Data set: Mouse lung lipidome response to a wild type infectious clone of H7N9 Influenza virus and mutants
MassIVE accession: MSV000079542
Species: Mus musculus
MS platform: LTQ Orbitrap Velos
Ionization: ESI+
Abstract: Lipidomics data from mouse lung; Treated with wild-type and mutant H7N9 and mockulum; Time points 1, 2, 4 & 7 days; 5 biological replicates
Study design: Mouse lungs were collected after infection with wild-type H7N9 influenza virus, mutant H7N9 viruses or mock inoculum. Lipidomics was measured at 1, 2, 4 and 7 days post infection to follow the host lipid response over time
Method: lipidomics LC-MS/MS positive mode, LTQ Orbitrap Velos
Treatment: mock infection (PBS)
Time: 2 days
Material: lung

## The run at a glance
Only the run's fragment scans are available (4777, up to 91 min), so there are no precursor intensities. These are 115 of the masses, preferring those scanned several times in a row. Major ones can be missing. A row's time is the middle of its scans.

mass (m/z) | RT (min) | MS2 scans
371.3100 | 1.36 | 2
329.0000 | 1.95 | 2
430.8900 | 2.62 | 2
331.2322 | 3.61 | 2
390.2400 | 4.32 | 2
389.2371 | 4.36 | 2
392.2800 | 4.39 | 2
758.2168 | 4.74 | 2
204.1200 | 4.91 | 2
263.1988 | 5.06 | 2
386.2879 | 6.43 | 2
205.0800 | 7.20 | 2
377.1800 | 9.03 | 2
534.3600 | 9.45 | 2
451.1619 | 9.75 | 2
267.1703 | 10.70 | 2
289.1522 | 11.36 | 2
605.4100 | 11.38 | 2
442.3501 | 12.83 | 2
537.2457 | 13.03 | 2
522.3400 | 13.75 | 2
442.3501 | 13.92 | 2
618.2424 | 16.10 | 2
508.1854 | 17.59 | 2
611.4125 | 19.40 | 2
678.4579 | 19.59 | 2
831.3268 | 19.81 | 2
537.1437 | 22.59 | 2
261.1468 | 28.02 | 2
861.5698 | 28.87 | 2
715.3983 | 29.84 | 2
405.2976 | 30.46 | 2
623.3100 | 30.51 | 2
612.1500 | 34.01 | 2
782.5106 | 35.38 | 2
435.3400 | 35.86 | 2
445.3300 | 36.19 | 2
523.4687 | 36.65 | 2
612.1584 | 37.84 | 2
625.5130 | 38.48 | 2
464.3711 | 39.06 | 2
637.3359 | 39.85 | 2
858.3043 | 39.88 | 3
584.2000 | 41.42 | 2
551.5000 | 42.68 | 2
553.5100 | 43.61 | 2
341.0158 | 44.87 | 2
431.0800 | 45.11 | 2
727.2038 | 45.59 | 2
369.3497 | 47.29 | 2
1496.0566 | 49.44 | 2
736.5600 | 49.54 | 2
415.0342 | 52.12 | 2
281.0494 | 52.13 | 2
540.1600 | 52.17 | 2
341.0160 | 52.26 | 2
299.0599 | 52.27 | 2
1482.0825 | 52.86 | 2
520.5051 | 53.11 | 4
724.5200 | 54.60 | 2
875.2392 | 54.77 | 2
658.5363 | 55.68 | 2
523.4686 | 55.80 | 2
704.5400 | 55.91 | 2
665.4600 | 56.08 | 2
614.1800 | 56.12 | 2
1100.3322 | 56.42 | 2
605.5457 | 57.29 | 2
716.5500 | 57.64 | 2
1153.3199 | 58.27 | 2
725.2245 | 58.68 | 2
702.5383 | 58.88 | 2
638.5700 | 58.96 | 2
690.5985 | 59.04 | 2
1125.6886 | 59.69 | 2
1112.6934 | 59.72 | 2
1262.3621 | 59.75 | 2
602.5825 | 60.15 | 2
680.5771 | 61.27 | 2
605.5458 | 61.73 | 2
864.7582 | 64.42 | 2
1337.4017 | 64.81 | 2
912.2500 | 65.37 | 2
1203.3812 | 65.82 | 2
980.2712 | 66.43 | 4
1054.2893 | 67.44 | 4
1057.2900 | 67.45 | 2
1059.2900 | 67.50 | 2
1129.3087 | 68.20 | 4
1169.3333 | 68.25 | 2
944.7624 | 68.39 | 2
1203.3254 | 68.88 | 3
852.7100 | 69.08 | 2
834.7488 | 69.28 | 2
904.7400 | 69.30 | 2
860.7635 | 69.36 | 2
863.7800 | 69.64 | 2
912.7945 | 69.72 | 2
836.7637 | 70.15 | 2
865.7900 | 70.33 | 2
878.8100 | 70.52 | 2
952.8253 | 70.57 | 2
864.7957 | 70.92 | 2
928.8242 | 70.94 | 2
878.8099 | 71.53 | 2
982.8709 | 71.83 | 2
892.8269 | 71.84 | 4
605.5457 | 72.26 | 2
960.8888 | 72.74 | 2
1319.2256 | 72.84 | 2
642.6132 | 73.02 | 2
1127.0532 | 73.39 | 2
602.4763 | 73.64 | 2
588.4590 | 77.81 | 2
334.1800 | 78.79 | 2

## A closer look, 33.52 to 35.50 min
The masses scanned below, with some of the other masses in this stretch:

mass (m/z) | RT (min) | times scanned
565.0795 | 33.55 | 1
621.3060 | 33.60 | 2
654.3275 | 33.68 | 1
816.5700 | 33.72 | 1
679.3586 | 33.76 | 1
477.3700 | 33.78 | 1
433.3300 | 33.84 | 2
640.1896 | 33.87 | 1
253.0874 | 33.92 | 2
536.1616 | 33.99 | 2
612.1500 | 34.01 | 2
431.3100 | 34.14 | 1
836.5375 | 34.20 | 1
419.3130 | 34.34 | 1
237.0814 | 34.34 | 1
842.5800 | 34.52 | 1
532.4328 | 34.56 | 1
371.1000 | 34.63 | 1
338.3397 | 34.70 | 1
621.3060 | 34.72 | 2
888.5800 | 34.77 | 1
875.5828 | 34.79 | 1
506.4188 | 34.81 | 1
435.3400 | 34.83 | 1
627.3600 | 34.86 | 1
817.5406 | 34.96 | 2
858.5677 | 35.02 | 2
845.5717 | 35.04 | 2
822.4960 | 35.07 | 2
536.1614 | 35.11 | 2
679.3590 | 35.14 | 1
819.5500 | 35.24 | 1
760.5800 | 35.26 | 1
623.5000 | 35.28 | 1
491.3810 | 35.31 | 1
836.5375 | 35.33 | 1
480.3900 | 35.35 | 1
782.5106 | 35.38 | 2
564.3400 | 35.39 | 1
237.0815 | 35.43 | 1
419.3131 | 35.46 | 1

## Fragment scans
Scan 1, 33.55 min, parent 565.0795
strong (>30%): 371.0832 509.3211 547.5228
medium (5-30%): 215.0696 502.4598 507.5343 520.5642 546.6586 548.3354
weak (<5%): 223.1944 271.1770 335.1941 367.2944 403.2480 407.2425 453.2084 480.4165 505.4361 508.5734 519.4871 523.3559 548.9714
Tentatively dTDP-D-glucose, Cc1cn(C2CC(O)C(COP(=O)(O)OP(=O)(O)OC3OC(CO)C(O)C(O)C3O)O2)c(=O)[nH]c1=O or a related isomer (C16H26N2O16P2, [M+H]+).

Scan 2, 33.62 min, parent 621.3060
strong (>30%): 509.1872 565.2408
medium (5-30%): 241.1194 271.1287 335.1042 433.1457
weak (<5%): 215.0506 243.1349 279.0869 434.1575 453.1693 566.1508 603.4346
Ion formula C33H51O7P2+; adduct and structure open. A better scan would help confirm this. Some main peaks are unassigned, so the spectrum may be mixed.

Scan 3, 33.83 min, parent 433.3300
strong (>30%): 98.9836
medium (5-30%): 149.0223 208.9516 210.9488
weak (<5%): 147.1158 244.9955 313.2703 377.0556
Tentative composition C27H45O4+. Some main peaks are unassigned, so the spectrum may be mixed.

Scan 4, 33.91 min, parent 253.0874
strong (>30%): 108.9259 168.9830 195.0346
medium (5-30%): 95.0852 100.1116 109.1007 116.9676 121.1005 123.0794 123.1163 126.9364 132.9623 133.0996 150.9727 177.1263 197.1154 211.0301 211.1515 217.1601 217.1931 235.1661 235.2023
Low-mass fragments fit 123.1163 C9H15+, 121.1005 C9H13+, 109.1007 C8H13+, 95.0852 C7H11+.

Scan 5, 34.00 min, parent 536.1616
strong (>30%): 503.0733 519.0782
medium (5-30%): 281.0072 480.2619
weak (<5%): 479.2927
Reads as siloxane background ion. A better scan would help confirm this.

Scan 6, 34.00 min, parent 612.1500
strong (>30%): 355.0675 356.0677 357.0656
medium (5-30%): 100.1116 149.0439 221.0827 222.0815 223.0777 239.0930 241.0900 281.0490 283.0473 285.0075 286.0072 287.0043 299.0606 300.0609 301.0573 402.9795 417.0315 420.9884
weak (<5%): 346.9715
Low-mass fragments fit 149.0439 C5H9O5+, 100.1116 C6H14N+.

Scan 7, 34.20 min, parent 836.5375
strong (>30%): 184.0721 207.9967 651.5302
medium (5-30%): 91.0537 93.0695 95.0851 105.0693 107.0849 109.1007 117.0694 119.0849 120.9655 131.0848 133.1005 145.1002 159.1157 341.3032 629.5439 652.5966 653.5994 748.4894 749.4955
A weak lead: PS 40:6, C46H78NO10P, [M+H]+.
Peaks:
748.4894 = C42H71NO8P+ (loss of C4H8O2)
652.5966 = C44H78NO2+
341.3032 = C21H41O3+
184.0721 = C5H15NO4P+
159.1157 = C12H15+
145.1002 = C11H13+
133.1005 = C10H13+
131.0848 = C10H11+
119.0849 = C9H11+
117.0694 = C9H9+
109.1007 = C8H13+
107.0849 = C8H11+
105.0693 = C8H9+
95.0851 = C7H11+
93.0695 = C7H9+
91.0537 = C7H7+

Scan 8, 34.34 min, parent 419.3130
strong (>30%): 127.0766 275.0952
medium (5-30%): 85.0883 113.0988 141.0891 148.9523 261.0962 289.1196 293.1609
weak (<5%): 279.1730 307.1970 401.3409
Tentative composition C26H43O4+. A better scan would help confirm this. Some main peaks are unassigned, so the spectrum may be mixed.

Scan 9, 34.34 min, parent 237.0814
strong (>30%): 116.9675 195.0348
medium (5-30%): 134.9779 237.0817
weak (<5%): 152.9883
Reads as inorganic or metal-containing ion.

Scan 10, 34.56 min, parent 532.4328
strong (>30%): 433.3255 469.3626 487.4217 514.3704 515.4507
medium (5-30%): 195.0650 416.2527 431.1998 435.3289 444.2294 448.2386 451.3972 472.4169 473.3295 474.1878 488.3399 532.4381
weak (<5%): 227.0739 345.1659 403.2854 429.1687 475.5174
Tentative composition C33H58NO4+. A better scan would help confirm this. Some main peaks are unassigned, so the spectrum may be mixed.

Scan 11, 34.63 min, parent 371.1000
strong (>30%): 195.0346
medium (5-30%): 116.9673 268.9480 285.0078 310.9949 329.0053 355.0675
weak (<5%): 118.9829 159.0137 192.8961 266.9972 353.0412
Reads as siloxane background ion. A better scan would help confirm this.

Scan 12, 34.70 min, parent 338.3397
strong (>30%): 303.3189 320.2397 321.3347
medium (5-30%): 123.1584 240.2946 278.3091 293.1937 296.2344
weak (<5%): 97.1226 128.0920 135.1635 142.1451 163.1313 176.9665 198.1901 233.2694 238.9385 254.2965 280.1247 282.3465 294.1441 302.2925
Ion formula C22H44NO+; adduct and structure open. A better scan would help confirm this.

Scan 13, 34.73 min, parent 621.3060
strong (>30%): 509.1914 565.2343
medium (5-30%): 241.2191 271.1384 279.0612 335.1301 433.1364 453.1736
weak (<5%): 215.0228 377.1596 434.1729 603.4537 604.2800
Ion formula C33H51O7P2+; adduct and structure open. A better scan would help confirm this. Some main peaks are unassigned, so the spectrum may be mixed.

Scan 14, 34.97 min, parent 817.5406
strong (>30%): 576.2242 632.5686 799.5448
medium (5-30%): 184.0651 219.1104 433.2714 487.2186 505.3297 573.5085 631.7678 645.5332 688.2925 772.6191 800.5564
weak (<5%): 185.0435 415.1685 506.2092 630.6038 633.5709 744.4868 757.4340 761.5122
Tentative composition C48H73N4O7+. Another ion of the same compound would help confirm this.

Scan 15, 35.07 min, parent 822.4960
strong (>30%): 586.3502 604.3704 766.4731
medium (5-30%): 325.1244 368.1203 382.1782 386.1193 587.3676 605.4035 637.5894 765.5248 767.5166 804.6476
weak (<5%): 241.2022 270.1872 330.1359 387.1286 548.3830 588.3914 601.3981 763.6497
C48H69N3NaO7+; most likely C48H69N3O7 as [M+Na]+. No structure assigned. A better scan would help confirm this.
Possible structures for C48H69N3O7 [M+Na]+ (probability):
CC(C)(C)c1cc(Cn2c(=O)n(Cc3cc(C(C)(C)C)c(O)c(C(C)(C)C)c3)c(=O)n(Cc3cc(C(C)(C)C)c(O)c(C(C)(C)CO)c3)c2=O)cc(C(C)(C)C)c1O (in silico) 0.05
CC(C)(C)c1cc(Cn2c(=O)n(Cc3cc(C(C)(C)C)c(O)c(C(C)(C)C)c3)c(=O)n(C(O)c3cc(C(C)(C)C)c(O)c(C(C)(C)C)c3)c2=O)cc(C(C)(C)C)c1O (in silico) 0.03
CC(C)(C)c1cc(Cn2c(=O)n(Cc3cc(C(C)(C)C)c(O)c(C(C)(C)C)c3)c(=O)n(Cc3cc(C(C)(C)C)c(O)c(C(C)(C)C)c3O)c2=O)cc(C(C)(C)C)c1O (in silico) 0.03
not listed 0.89
Peaks:
605.4035 = C39H54N2NaO2+
586.3502 = C37H48NO5+
386.1193 = C18H21NNaO7+
382.1782 = C26H24NO2+
368.1203 = C17H19N3NaO5+
325.1244 = C14H22NaO7+

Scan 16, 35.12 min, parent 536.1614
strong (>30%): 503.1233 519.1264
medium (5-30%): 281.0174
Reads as siloxane background ion. A better scan would help confirm this.

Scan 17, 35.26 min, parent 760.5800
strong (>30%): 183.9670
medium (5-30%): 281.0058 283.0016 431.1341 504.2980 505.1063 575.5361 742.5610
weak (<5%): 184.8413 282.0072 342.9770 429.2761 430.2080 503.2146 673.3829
Ion formula C42H83NO8P+; adduct and structure open. Some main peaks are unassigned, so the spectrum may be mixed.

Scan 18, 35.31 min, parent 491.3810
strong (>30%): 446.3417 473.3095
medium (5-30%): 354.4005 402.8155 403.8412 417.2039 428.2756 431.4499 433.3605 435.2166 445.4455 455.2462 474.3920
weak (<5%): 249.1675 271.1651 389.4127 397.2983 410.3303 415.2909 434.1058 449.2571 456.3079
Tentative composition C29H51N2O4+. A better scan would help confirm this.

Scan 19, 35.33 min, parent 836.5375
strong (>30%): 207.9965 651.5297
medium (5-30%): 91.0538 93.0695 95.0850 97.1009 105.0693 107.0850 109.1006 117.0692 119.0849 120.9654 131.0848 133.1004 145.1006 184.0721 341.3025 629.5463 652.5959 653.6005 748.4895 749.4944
A weak lead: PS 40:6, C46H78NO10P, [M+H]+.
Peaks:
748.4895 = C42H71NO8P+ (loss of C4H8O2)
629.5463 = C41H73O4+
341.3025 = C21H41O3+
184.0721 = C5H15NO4P+
145.1006 = C11H13+
133.1004 = C10H13+
131.0848 = C10H11+
119.0849 = C9H11+
117.0692 = C9H9+
109.1006 = C8H13+
107.0850 = C8H11+
105.0693 = C8H9+
97.1009 = C7H13+
95.0850 = C7H11+
93.0695 = C7H9+
91.0538 = C7H7+

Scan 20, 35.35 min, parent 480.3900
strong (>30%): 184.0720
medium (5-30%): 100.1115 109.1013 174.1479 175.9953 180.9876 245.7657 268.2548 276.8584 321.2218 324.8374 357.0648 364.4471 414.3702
Low-mass fragments fit 174.1479 C9H20NO2+, 100.1115 C6H14N+.

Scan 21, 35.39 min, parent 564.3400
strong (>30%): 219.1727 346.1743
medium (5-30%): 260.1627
Tentative formulas, best first: C31H51NO6P+, score 0.42.

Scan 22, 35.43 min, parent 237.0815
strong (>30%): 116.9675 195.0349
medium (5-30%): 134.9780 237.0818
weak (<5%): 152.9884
Reads as inorganic or metal-containing ion.

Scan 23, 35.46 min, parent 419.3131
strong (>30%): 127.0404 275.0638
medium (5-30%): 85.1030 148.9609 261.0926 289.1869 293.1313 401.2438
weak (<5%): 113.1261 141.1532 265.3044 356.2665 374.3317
Ion formula C26H43O4+; adduct and structure open. A better scan would help confirm this. Some main peaks are unassigned, so the spectrum may be mixed.

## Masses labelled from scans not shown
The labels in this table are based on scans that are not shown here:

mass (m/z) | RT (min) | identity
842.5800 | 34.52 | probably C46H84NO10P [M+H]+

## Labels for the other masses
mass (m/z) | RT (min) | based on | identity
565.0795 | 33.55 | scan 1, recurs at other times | tentatively dTDP-D-glucose or an isomer, C16H26N2O16P2 [M+H]+ (perhaps background, or a peak's tail)
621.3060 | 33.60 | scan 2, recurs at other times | probably C33H51O7P2+ (the spectrum may be mixed) (perhaps background, or a peak's tail)
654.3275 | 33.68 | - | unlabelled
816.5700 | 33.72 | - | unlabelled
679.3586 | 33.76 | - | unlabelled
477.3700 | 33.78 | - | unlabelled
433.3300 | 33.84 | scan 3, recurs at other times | tentatively C27H45O4+ (the spectrum may be mixed) (perhaps background, or a peak's tail)
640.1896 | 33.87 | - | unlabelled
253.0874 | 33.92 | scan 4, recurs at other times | unlabelled (perhaps background, or a peak's tail)
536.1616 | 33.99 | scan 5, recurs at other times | probably a siloxane background ion (perhaps background, or a peak's tail)
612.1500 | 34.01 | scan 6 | unlabelled
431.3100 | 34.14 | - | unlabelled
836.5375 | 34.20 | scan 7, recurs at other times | tentatively PS 40:6, C46H78NO10P [M+H]+ (perhaps background, or a peak's tail)
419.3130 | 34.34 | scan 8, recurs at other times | tentatively C26H43O4+ (the spectrum may be mixed) (perhaps background, or a peak's tail)
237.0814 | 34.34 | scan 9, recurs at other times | probably an inorganic or metal-containing ion (perhaps background, or a peak's tail)
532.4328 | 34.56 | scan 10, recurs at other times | tentatively C33H58NO4+ (the spectrum may be mixed) (perhaps background, or a peak's tail)
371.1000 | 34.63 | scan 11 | probably a siloxane background ion
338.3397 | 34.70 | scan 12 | probably C22H44NO+
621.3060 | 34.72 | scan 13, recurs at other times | probably C33H51O7P2+ (the spectrum may be mixed) (perhaps background, or a peak's tail)
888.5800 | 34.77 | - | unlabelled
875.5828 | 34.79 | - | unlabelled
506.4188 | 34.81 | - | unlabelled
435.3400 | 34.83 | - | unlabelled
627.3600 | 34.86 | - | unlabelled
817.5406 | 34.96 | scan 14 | tentatively C48H73N4O7+
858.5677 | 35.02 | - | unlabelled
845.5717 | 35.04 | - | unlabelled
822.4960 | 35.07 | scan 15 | probably C48H69N3O7 [M+Na]+
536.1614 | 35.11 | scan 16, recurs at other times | probably a siloxane background ion (perhaps background, or a peak's tail)
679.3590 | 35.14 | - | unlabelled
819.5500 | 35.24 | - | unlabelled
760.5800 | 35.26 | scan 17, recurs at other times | probably C42H83NO8P+ (the spectrum may be mixed) (perhaps background, or a peak's tail)
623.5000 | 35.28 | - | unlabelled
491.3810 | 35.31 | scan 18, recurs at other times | tentatively C29H51N2O4+ (perhaps background, or a peak's tail)
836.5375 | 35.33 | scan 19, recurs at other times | tentatively PS 40:6, C46H78NO10P [M+H]+ (perhaps background, or a peak's tail)
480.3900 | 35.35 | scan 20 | unlabelled
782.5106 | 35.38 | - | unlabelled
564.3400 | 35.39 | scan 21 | unlabelled
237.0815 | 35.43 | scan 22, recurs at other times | probably an inorganic or metal-containing ion (perhaps background, or a peak's tail)
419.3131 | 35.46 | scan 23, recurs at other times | probably C26H43O4+ (the spectrum may be mixed) (perhaps background, or a peak's tail)